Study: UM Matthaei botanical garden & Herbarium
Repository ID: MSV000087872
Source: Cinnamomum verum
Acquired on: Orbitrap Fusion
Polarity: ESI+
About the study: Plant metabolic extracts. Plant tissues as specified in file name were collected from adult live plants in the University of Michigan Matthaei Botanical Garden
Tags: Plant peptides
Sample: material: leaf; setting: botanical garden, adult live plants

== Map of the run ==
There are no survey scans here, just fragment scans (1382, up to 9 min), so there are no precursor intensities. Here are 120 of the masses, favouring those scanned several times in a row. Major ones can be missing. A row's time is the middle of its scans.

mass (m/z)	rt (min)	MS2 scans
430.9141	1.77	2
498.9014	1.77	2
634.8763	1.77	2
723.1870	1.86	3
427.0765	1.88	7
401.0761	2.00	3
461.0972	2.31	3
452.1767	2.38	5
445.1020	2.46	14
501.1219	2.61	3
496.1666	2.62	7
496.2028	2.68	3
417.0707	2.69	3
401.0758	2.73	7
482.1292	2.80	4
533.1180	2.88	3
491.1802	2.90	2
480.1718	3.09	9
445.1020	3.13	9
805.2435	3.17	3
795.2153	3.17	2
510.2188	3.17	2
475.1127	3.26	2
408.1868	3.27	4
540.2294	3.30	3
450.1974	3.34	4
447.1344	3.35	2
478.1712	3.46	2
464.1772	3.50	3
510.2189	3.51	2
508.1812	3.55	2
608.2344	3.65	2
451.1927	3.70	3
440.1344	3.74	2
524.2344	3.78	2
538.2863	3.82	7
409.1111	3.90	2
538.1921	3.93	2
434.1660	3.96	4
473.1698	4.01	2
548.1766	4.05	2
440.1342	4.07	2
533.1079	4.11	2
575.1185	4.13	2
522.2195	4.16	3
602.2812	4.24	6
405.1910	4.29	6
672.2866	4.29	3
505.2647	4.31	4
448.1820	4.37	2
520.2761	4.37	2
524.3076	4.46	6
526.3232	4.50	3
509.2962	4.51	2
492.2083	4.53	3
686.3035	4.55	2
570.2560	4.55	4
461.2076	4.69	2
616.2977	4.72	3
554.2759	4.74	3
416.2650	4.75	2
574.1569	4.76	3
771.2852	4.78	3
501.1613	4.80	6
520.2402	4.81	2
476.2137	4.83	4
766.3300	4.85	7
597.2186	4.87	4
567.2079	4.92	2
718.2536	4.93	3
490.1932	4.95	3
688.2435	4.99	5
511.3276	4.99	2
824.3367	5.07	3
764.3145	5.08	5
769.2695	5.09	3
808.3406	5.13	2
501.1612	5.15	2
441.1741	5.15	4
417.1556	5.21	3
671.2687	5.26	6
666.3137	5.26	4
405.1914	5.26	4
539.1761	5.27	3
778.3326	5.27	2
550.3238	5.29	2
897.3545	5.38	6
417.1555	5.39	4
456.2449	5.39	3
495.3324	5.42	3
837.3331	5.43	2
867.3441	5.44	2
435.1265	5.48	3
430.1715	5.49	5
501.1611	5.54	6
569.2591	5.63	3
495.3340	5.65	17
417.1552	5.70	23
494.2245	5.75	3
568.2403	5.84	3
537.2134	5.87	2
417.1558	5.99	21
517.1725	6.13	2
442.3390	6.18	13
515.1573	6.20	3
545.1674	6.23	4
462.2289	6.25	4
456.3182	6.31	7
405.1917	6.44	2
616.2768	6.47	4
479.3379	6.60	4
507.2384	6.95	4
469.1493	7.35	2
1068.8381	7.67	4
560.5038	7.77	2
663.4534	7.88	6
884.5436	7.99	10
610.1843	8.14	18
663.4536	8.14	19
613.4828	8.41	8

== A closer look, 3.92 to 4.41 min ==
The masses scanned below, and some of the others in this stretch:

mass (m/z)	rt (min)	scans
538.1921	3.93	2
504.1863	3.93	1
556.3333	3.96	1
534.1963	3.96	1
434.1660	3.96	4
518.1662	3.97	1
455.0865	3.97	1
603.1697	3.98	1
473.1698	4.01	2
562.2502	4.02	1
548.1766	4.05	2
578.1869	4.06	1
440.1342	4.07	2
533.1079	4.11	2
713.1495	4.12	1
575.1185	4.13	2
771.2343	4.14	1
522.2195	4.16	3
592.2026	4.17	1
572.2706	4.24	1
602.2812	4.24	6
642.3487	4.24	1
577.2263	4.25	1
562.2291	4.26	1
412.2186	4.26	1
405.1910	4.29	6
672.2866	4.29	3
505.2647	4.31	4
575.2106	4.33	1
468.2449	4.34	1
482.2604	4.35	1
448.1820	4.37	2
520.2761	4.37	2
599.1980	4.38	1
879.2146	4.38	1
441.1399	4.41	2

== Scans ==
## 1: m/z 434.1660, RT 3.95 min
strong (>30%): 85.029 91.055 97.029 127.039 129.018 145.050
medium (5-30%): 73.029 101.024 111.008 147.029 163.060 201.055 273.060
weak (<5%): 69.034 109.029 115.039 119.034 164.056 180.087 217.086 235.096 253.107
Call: Level 3: related to the [M+NH4]+ ion of Benzyl gentiobioside, OCC1OC(OCC2OC(OCc3ccccc3)C(O)C(O)C2O)C(O)C(O)C1O, with -CH4 (-16.0313 Da). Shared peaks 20, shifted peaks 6. So [M+NH4]+ of C18H24O11. Treat the relationship as a lead only.
Peak formulas, by exact mass:
m/z 69.034 C4H5O+
m/z 73.029 C3H5O2+
m/z 85.029 C4H5O2+
m/z 91.055 C7H7+
m/z 97.029 C5H5O2+
m/z 101.024 C4H5O3+
m/z 109.029 C6H5O2+
m/z 111.008 C5H3O3+
m/z 115.039 C5H7O3+
m/z 127.039 C6H7O3+
m/z 129.018 C5H5O4+
m/z 145.050 C6H9O4+
m/z 147.029 C5H7O5+
m/z 163.060 C6H11O5+
m/z 164.056 C5H10NO5+
m/z 180.087 C6H14NO5+
m/z 201.055 C12H9O3+
m/z 217.086 C13H13O3+
m/z 235.096 C13H15O4+ (C5H13NO7 lost)
m/z 253.107 C13H17O5+ (C5H11NO6 lost)
m/z 273.060 C11H13O8+ (C7H15NO3 lost)

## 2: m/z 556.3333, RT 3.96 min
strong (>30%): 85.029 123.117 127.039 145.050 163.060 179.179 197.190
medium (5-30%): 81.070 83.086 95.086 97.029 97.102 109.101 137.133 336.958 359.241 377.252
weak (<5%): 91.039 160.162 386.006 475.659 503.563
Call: [M+NH4]+ of C25H46O12; a weak lead is CC(CCC1C(C)CC(OC2OC(CO)C(O)C(O)C2O)CC1(C)C)OC1OC(CO)C(O)C(O)C1O or something close to it. (p = 0.51).
Peak formulas, by exact mass:
m/z 81.070 C6H9+
m/z 83.086 C6H11+
m/z 85.029 C4H5O2+
m/z 91.039 C3H7O3+
m/z 95.086 C7H11+
m/z 97.029 C5H5O2+
m/z 97.102 C7H13+
m/z 109.101 C8H13+
m/z 123.117 C9H15+
m/z 127.039 C6H7O3+
m/z 137.133 C10H17+
m/z 145.050 C6H9O4+
m/z 163.060 C6H11O5+
m/z 179.179 C13H23+
m/z 197.190 C13H25O+
m/z 377.252 C19H37O7+ (C6H13NO5 lost)

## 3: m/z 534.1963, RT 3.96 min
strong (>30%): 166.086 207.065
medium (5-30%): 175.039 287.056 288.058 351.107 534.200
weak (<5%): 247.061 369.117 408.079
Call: Tentative composition C26H32NO11+. (p = 0.73).
Peak formulas, by exact mass:
m/z 166.086 C9H12NO2+
m/z 175.039 C10H7O3+
m/z 207.065 C11H11O4+
m/z 287.056 C15H11O6+
m/z 351.107 C17H19O8+ (C9H13NO3 lost)
m/z 369.117 C17H21O9+ (C9H11NO2 lost)
m/z 534.200 C26H32NO11+ precursor

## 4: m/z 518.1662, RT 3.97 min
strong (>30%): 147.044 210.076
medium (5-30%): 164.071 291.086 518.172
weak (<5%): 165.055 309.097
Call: Ranked ion formulas (unconfirmed): C25H28NO11+, score 0.83. Top candidate: [M+NH4]+ of C25H24O11. Assuming C25H28NO11+: assigned product ions: 309.097 C15H17O7+, 291.086 C15H15O6+, 210.076 C10H12NO4+, 164.071 C9H10NO2+, 147.044 C9H7O2+. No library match.

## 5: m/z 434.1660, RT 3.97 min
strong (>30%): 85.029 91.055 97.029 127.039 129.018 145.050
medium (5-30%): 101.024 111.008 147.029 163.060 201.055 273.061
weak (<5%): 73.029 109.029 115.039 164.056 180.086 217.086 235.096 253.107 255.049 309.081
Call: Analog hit: Benzyl gentiobioside | OCC1OC(OCC2OC(OCc3ccccc3)C(O)C(O)C2O)C(O)C(O)C1O | [M+NH4]+ | delta -16.0313 | -CH4. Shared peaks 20, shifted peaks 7. Ion C18H28NO11+, neutral C18H24O11. The link is tentative.
Peak formulas, by exact mass:
m/z 73.029 C3H5O2+
m/z 85.029 C4H5O2+
m/z 91.055 C7H7+
m/z 97.029 C5H5O2+
m/z 101.024 C4H5O3+
m/z 109.029 C6H5O2+
m/z 111.008 C5H3O3+
m/z 115.039 C5H7O3+
m/z 127.039 C6H7O3+
m/z 129.018 C5H5O4+
m/z 145.050 C6H9O4+
m/z 147.029 C5H7O5+
m/z 163.060 C6H11O5+
m/z 164.056 C5H10NO5+
m/z 180.086 C6H14NO5+
m/z 201.055 C12H9O3+
m/z 217.086 C13H13O3+
m/z 235.096 C13H15O4+ (C5H13NO7 lost)
m/z 253.107 C13H17O5+ (C5H11NO6 lost)
m/z 255.049 C11H11O7+ (C7H17NO4 lost)
m/z 273.061 C11H13O8+ (C7H15NO3 lost)
m/z 309.081 C11H17O10+ (C7H11NO lost)

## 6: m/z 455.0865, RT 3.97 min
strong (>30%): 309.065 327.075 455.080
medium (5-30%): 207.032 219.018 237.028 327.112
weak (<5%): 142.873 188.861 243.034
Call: Ranked ion formulas (unconfirmed): C17H19N4O9S+, score 0.61; C18H20N2O10P+, score 0.11; C25H15N2O7+, score 0.09. Top candidate: [M+H]+ of C17H18N4O9S. Assuming C17H19N4O9S+: peaks explained: 243.034 C11H7N4OS+, 237.028 C5H9N4O5S+, 207.032 C7H11O5S+. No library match.

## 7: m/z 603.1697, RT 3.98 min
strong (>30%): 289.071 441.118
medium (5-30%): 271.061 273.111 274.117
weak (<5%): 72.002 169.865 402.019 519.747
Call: Tentative composition C29H31O14+. (p = 0.57).
Peak formulas, by exact mass:
m/z 271.061 C15H11O5+
m/z 273.111 C16H17O4+
m/z 289.071 C15H13O6+
m/z 441.118 C23H21O9+ (C6H10O5 lost)

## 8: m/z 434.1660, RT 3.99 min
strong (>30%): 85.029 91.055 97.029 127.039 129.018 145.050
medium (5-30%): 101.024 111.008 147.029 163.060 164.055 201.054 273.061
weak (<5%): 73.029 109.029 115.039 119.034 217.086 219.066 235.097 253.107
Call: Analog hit: Benzyl gentiobioside | OCC1OC(OCC2OC(OCc3ccccc3)C(O)C(O)C2O)C(O)C(O)C1O | [M+NH4]+ | delta -16.0313 | -CH4. (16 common, 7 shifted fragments) Formula C18H24O11, [M+NH4]+. The link is tentative.
Peak formulas, by exact mass:
m/z 73.029 C3H5O2+
m/z 85.029 C4H5O2+
m/z 91.055 C7H7+
m/z 97.029 C5H5O2+
m/z 101.024 C4H5O3+
m/z 109.029 C6H5O2+
m/z 111.008 C5H3O3+
m/z 115.039 C5H7O3+
m/z 127.039 C6H7O3+
m/z 129.018 C5H5O4+
m/z 145.050 C6H9O4+
m/z 147.029 C5H7O5+
m/z 163.060 C6H11O5+
m/z 164.055 C5H10NO5+
m/z 201.054 C12H9O3+
m/z 217.086 C13H13O3+
m/z 219.066 C12H11O4+
m/z 235.097 C13H15O4+ (C5H13NO7 lost)
m/z 253.107 C13H17O5+ (C5H11NO6 lost)
m/z 273.061 C11H13O8+ (C7H15NO3 lost)

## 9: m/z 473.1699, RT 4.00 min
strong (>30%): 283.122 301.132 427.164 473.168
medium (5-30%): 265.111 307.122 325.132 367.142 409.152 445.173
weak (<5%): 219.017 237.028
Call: Precursor loses CH2O2 to 427.164. Ranked ion formulas (unconfirmed): C19H29N4O8S+, score 0.11. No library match.

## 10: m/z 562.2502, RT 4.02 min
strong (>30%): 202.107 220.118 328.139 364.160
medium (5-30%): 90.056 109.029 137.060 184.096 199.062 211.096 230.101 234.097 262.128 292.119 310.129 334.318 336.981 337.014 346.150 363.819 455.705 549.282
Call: Tentative composition C25H40NO13+. (p = 0.51).
Peak formulas, by exact mass:
m/z 90.056 C3H8NO2+
m/z 109.029 C6H5O2+
m/z 137.060 C8H9O2+
m/z 184.096 C9H14NO3+
m/z 202.107 C9H16NO4+
m/z 211.096 C11H15O4+
m/z 220.118 C9H18NO5+
m/z 230.101 C10H16NO5+
m/z 234.097 C9H16NO6+
m/z 262.128 C11H20NO6+
m/z 292.119 C15H18NO5+
m/z 310.129 C15H20NO6+
m/z 328.139 C15H22NO7+
m/z 346.150 C15H24NO8+
m/z 364.160 C15H26NO9+ (C10H14O4 lost)

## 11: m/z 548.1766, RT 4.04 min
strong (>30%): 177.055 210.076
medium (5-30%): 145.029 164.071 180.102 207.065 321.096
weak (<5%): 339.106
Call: [M+H]+ of C26H29NO12; a weak lead is COC(=O)C1Cc2cc(O)c(OC3OC(CO)C(O)C(O)C3O)cc2N1C(=O)C=Cc1ccc(O)c(OC)c1 or something close to it. (p = 0.51). Class: Organooxygen compounds.
Peak formulas, by exact mass:
m/z 145.029 C9H5O2+
m/z 164.071 C9H10NO2+
m/z 177.055 C10H9O3+
m/z 180.102 C10H14NO2+
m/z 207.065 C11H11O4+
m/z 210.076 C10H12NO4+
m/z 321.096 C16H17O7+

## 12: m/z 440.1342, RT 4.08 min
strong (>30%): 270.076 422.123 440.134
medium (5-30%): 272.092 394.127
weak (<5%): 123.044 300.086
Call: Composition C23H22NO8+; not identified further. (p = 0.96).
Peak formulas, by exact mass:
m/z 270.076 C15H12NO4+ (C8H10O4 lost)
m/z 272.092 C15H14NO4+ (C8H8O4 lost)
m/z 394.127 C22H20NO6+ (CH2O2 lost)
m/z 422.123 C23H20NO7+ (H2O lost)
m/z 440.134 C23H22NO8+ precursor

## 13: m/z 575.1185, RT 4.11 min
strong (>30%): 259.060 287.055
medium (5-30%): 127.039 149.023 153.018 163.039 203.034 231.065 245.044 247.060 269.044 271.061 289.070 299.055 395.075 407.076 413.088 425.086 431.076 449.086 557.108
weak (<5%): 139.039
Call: Likely formula C30H22O12 ([M+H]+, ion C30H23O12+). (p = 0.97).
Peak formulas, by exact mass:
m/z 127.039 C6H7O3+
m/z 139.039 C7H7O3+
m/z 149.023 C8H5O3+
m/z 153.018 C7H5O4+
m/z 163.039 C9H7O3+
m/z 203.034 C11H7O4+
m/z 231.065 C13H11O4+
m/z 245.044 C13H9O5+
m/z 247.060 C13H11O5+
m/z 259.060 C14H11O5+
m/z 269.044 C15H9O5+
m/z 271.061 C15H11O5+
m/z 287.055 C15H11O6+
m/z 289.070 C15H13O6+
m/z 299.055 C16H11O6+
m/z 395.075 C21H15O8+ (C9H8O4 lost)
m/z 407.076 C22H15O8+ (C8H8O4 lost)
m/z 413.088 C21H17O9+ (C9H6O3 lost)
m/z 425.086 C22H17O9+ (C8H6O3 lost)
m/z 431.076 C24H15O8+ (C6H8O4 lost)
m/z 449.086 C24H17O9+ (C6H6O3 lost)
m/z 557.108 C30H21O11+ (H2O lost)
Structure candidates for C30H22O12 [M+H]+, most likely first:
0.06 O=C1Cc2c(O)cc3c(c2OC1c1ccc(O)c(O)c1)C1c2c(O)cc(O)cc2OC(c2ccc(O)c(O)c2)(O3)C1O (in silico)
0.04 O=C1Cc2c(O)cc(O)c(C3C(=O)C(c4ccc(O)c(O)c4)Oc4cc(O)cc(O)c43)c2OC1c1ccc(O)c(O)c1
0.90 not listed

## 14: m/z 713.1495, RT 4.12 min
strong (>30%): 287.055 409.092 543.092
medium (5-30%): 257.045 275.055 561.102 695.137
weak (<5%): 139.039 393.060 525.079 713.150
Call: Ranked ion formulas (unconfirmed): C29H33N2O17S+, score 0.47. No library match.

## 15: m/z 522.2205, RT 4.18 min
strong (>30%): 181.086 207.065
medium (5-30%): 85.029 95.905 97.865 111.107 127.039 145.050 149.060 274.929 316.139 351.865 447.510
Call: Likely formula C22H32O13 ([M+NH4]+, ion C22H36NO13+). (p = 0.93). Class: Organooxygen compounds.
Peak formulas, by exact mass:
m/z 85.029 C4H5O2+
m/z 127.039 C6H7O3+
m/z 145.050 C6H9O4+
m/z 149.060 C9H9O2+
m/z 181.086 C10H13O3+
m/z 207.065 C11H11O4+
m/z 316.139 C14H22NO7+

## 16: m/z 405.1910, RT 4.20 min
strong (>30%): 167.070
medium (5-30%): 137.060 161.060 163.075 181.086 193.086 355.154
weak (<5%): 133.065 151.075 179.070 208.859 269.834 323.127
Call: Composition C22H29O7+; not identified further. (p = 1.00).
Peak formulas, by exact mass:
m/z 137.060 C8H9O2+
m/z 161.060 C10H9O2+
m/z 163.075 C10H11O2+
m/z 167.070 C9H11O3+
m/z 181.086 C10H13O3+
m/z 193.086 C11H13O3+
m/z 323.127 C20H19O4+
m/z 355.154 C21H23O5+

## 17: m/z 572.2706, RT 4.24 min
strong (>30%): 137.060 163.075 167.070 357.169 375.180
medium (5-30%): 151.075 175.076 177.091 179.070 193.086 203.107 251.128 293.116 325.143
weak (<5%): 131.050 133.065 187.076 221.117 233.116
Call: Likely formula C27H38O12 ([M+NH4]+, ion C27H42NO12+). (p = 1.00). Class: Lignan glycosides.
Peak formulas, by exact mass:
m/z 137.060 C8H9O2+
m/z 151.075 C9H11O2+
m/z 163.075 C10H11O2+
m/z 167.070 C9H11O3+
m/z 175.076 C11H11O2+
m/z 177.091 C11H13O2+
m/z 179.070 C10H11O3+
m/z 193.086 C11H13O3+
m/z 203.107 C13H15O2+
m/z 251.128 C14H19O4+
m/z 293.116 C19H17O3+
m/z 375.180 C21H27O6+ (C6H15NO6 lost)
Structure candidates for C27H38O12 [M+NH4]+, most likely first:
0.11 COc1cc(CC(COC2OC(CO)C(O)C(O)C2O)C(CO)Cc2cc(OC)c(O)c(OC)c2)ccc1O (in silico)
0.06 COc1cc(CC(CO)C(COC2OC(CO)C(O)C(O)C2O)Cc2cc(OC)c(O)c(OC)c2)ccc1O (in silico)
0.83 not listed

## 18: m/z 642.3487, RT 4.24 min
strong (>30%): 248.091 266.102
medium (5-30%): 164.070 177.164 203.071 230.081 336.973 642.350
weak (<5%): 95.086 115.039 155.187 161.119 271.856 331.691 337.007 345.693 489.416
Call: Ranked ion formulas (unconfirmed): C32H52NO12+, score 0.55. Top candidate: [M+NH4]+ of C32H48O12. Assuming C32H52NO12+: assigned ions: 266.102 C13H16NO5+, 248.091 C13H14NO4+, 230.081 C13H12NO3+, 203.071 C12H11O3+, 177.164 C13H21+, 164.070 C9H10NO2+, 95.086 C7H11+. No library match.

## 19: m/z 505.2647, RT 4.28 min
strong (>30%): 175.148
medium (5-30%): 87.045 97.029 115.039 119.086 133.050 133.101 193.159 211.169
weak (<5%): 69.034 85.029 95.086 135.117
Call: Composition C24H41O11+; not identified further. (p = 0.98).
Peak formulas, by exact mass:
m/z 87.045 C4H7O2+
m/z 97.029 C5H5O2+
m/z 115.039 C5H7O3+
m/z 119.086 C9H11+
m/z 133.050 C5H9O4+
m/z 133.101 C10H13+
m/z 175.148 C13H19+
m/z 193.159 C13H21O+
m/z 211.169 C13H23O2+

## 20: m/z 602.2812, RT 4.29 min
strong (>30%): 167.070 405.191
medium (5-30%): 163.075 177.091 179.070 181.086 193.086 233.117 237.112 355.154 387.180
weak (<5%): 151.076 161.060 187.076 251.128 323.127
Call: [M+NH4]+ of C28H40O13; a weak lead is COc1cc(CC(CO)C(COC2OC(CO)C(O)C(O)C2O)Cc2cc(OC)c(O)c(OC)c2)cc(OC)c1O or something close to it. (p = 0.51). Class: Lignan glycosides.
Peak formulas, by exact mass:
m/z 151.076 C9H11O2+
m/z 161.060 C10H9O2+
m/z 163.075 C10H11O2+
m/z 167.070 C9H11O3+
m/z 177.091 C11H13O2+
m/z 179.070 C10H11O3+
m/z 181.086 C10H13O3+
m/z 193.086 C11H13O3+
m/z 233.117 C14H17O3+
m/z 237.112 C13H17O4+
m/z 323.127 C20H19O4+
m/z 405.191 C22H29O7+ (C6H15NO6 lost)
Structure candidates for C28H40O13 [M+NH4]+, most likely first:
0.23 COc1cc(CC(CO)C(COC2OC(CO)C(O)C(O)C2O)Cc2cc(OC)c(O)c(OC)c2)cc(OC)c1O
0.04 COCC(Cc1cc(OC)c(O)c(OC)c1)C(COC1OC(CO)C(O)C(O)C1O)Cc1cc(O)c(O)c(OC)c1
0.03 COc1cc(CC(CO)C(CO)Cc2cc(OC)c(OC3OC(CO)C(O)C(O)C3O)c(OC)c2)cc(OC)c1O
0.70 not listed

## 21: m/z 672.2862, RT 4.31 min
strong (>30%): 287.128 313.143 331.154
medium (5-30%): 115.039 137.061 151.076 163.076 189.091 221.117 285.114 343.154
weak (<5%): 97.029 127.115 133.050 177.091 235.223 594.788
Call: [M+NH4]+ of C31H42O15; a weak lead is COc1cc(C2Oc3c(OC)cc(CCCO)cc3C2COC2OC(COC3OCC(O)(CO)C3O)C(O)C(O)C2O)ccc1O or something close to it. (p = 0.52). Class: 2-arylbenzofuran flavonoids.
Peak formulas, by exact mass:
m/z 115.039 C5H7O3+
m/z 133.050 C5H9O4+
m/z 137.061 C8H9O2+
m/z 151.076 C9H11O2+
m/z 163.076 C10H11O2+
m/z 177.091 C11H13O2+
m/z 189.091 C12H13O2+
m/z 221.117 C13H17O3+
m/z 285.114 C17H17O4+
m/z 287.128 C17H19O4+
m/z 313.143 C19H21O4+
m/z 331.154 C19H23O5+
m/z 343.154 C20H23O5+
Structure candidates for C31H42O15 [M+NH4]+, most likely first:
0.14 COc1cc(C2Oc3c(OC)cc(CCCO)cc3C2COC2OC(COC3OCC(O)(CO)C3O)C(O)C(O)C2O)ccc1O
0.04 COc1cc(C2Oc3c(OC)cc(CCCO)cc3C2CO)ccc1OC1OC(COC2OCC(O)(CO)C2O)C(O)C(O)C1O
0.82 not listed

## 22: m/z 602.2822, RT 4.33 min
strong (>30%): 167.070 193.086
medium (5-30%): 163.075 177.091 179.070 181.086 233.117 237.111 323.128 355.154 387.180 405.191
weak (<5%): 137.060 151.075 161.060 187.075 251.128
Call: [M+NH4]+ of C28H40O13; a weak lead is COc1cc(CC(CO)C(COC2OC(CO)C(O)C(O)C2O)Cc2cc(OC)c(O)c(OC)c2)cc(OC)c1O or something close to it. (p = 0.51). Class: Lignan glycosides.
Peak formulas, by exact mass:
m/z 161.060 C10H9O2+
m/z 163.075 C10H11O2+
m/z 167.070 C9H11O3+
m/z 177.091 C11H13O2+
m/z 179.070 C10H11O3+
m/z 181.086 C10H13O3+
m/z 187.075 C12H11O2+
m/z 193.086 C11H13O3+
m/z 233.117 C14H17O3+
m/z 237.111 C13H17O4+
m/z 323.128 C20H19O4+
m/z 405.191 C22H29O7+ (C6H15NO6 lost)
Structure candidates for C28H40O13 [M+NH4]+, most likely first:
0.23 COc1cc(CC(CO)C(COC2OC(CO)C(O)C(O)C2O)Cc2cc(OC)c(O)c(OC)c2)cc(OC)c1O
0.04 COCC(Cc1cc(OC)c(O)c(OC)c1)C(COC1OC(CO)C(O)C(O)C1O)Cc1cc(O)c(O)c(OC)c1
0.03 COc1cc(CC(CO)C(CO)Cc2cc(OC)c(OC3OC(CO)C(O)C(O)C3O)c(OC)c2)cc(OC)c1O
0.70 not listed

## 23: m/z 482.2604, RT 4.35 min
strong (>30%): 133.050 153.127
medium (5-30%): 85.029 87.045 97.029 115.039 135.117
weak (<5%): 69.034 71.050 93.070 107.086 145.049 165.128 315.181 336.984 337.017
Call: Likely formula C21H36O11 ([M+NH4]+, ion C21H40NO11+). (p = 0.96).
Peak formulas, by exact mass:
m/z 69.034 C4H5O+
m/z 85.029 C4H5O2+
m/z 87.045 C4H7O2+
m/z 93.070 C7H9+
m/z 97.029 C5H5O2+
m/z 107.086 C8H11+
m/z 115.039 C5H7O3+
m/z 133.050 C5H9O4+
m/z 135.117 C10H15+
m/z 153.127 C10H17O+
m/z 315.181 C16H27O6+ (C5H13NO5 lost)
Structure candidates for C21H36O11 [M+NH4]+, most likely first:
0.13 C=CC1(C)CCC(C(C)(C)OC2OC(COC3OCC(O)(CO)C3O)C(O)C(O)C2O)O1
0.04 CC1(C)C2CCC(O)(COC3OC(COC4OCC(O)(CO)C4O)C(O)C(O)C3O)C1C2
0.04 CC1(C)OC2(C)CCC1CC2OC1OC(COC2OCC(O)(CO)C2O)C(O)C(O)C1O
0.04 Linalool oxide D 3-[apiosyl-(1->6)-glucoside], C=CC1(C)CCC(OC2OC(COC3OCC(O)(CO)C3O)C(O)C(O)C2O)C(C)(C)O1
0.75 not listed

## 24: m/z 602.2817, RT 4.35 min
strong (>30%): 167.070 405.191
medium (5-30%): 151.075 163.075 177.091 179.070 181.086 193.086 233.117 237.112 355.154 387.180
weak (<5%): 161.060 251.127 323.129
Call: [M+NH4]+ of C28H40O13; a weak lead is COc1cc(CC(CO)C(COC2OC(CO)C(O)C(O)C2O)Cc2cc(OC)c(O)c(OC)c2)cc(OC)c1O or something close to it. (p = 0.51). Class: Lignan glycosides.
Peak formulas, by exact mass:
m/z 151.075 C9H11O2+
m/z 163.075 C10H11O2+
m/z 167.070 C9H11O3+
m/z 177.091 C11H13O2+
m/z 179.070 C10H11O3+
m/z 181.086 C10H13O3+
m/z 193.086 C11H13O3+
m/z 233.117 C14H17O3+
m/z 237.112 C13H17O4+
m/z 323.129 C20H19O4+
m/z 405.191 C22H29O7+ (C6H15NO6 lost)
Structure candidates for C28H40O13 [M+NH4]+, most likely first:
0.23 COc1cc(CC(CO)C(COC2OC(CO)C(O)C(O)C2O)Cc2cc(OC)c(O)c(OC)c2)cc(OC)c1O
0.04 COCC(Cc1cc(OC)c(O)c(OC)c1)C(COC1OC(CO)C(O)C(O)C1O)Cc1cc(O)c(O)c(OC)c1
0.03 COc1cc(CC(CO)C(CO)Cc2cc(OC)c(OC3OC(CO)C(O)C(O)C3O)c(OC)c2)cc(OC)c1O
0.70 not listed

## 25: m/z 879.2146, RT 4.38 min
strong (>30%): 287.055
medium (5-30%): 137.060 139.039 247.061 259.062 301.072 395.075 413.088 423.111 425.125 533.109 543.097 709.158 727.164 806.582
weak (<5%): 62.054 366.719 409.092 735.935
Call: Tentative composition C37H44NaO23+. This ion alone may not settle the call. (p = 0.57).
Peak formulas, by exact mass:
m/z 137.060 C8H9O2+
m/z 139.039 C7H7O3+
m/z 247.061 C13H11O5+
m/z 287.055 C15H11O6+
m/z 301.072 C16H13O6+
m/z 409.092 C22H17O8+
m/z 413.088 C21H17O9+
m/z 423.111 C14H24NaO13+
m/z 533.109 C19H26NaO16+
m/z 709.158 C29H34NaO19+ (C8H10O4 lost)

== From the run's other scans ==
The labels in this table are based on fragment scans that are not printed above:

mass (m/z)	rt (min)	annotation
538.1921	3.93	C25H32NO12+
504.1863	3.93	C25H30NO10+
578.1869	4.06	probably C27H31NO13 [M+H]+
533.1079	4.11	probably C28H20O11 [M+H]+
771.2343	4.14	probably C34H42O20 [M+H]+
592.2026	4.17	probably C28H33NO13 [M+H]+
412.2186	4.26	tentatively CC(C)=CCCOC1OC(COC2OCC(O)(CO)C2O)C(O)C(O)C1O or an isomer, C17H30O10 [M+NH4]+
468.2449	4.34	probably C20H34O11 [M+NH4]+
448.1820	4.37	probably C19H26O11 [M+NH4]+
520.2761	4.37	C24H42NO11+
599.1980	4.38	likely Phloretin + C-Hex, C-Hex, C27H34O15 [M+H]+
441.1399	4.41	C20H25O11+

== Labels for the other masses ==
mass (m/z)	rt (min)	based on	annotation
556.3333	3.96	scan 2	tentatively CC(CCC1C(C)CC(OC2OC(CO)C(O)C(O)C2O)CC1(C)C)OC1OC(CO)C(O)C(O)C1O or an isomer, C25H46O12 [M+NH4]+
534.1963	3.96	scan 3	tentatively C26H32NO11+
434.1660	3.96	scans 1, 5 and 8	probably C18H24O11 [M+NH4]+
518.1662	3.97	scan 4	not assigned
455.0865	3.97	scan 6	not assigned
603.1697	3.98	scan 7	tentatively C29H31O14+
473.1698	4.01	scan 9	not assigned
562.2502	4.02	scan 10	tentatively C25H40NO13+
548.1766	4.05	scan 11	tentatively COC(=O)C1Cc2cc(O)c(OC3OC(CO)C(O)C(O)C3O)cc2N1C(=O)C=Cc1ccc(O)c(OC)c1 or an isomer, C26H29NO12 [M+H]+
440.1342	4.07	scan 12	C23H22NO8+
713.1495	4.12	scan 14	not assigned
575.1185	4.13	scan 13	probably C30H22O12 [M+H]+
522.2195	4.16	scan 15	probably C22H32O13 [M+NH4]+
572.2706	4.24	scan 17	probably C27H38O12 [M+NH4]+
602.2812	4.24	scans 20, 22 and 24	tentatively COc1cc(CC(CO)C(COC2OC(CO)C(O)C(O)C2O)Cc2cc(OC)c(O)c(OC)c2)cc(OC)c1O or an isomer, C28H40O13 [M+NH4]+
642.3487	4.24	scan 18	not assigned
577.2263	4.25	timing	probably [M+Na]+ of the molecule that gives 572.2706 (C27H38O12)
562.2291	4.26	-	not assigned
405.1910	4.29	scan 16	C22H29O7+
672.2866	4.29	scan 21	tentatively COc1cc(C2Oc3c(OC)cc(CCCO)cc3C2COC2OC(COC3OCC(O)(CO)C3O)C(O)C(O)C2O)ccc1O or an isomer, C31H42O15 [M+NH4]+
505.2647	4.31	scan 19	C24H41O11+
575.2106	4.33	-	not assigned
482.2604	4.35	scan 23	probably C21H36O11 [M+NH4]+
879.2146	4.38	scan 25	tentatively C37H44NaO23+

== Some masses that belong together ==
- At 4.24 min, 2 masses probably come from one molecule, C27H38O12: 572.2706 [M+NH4]+ and 577.2263 [M+Na]+.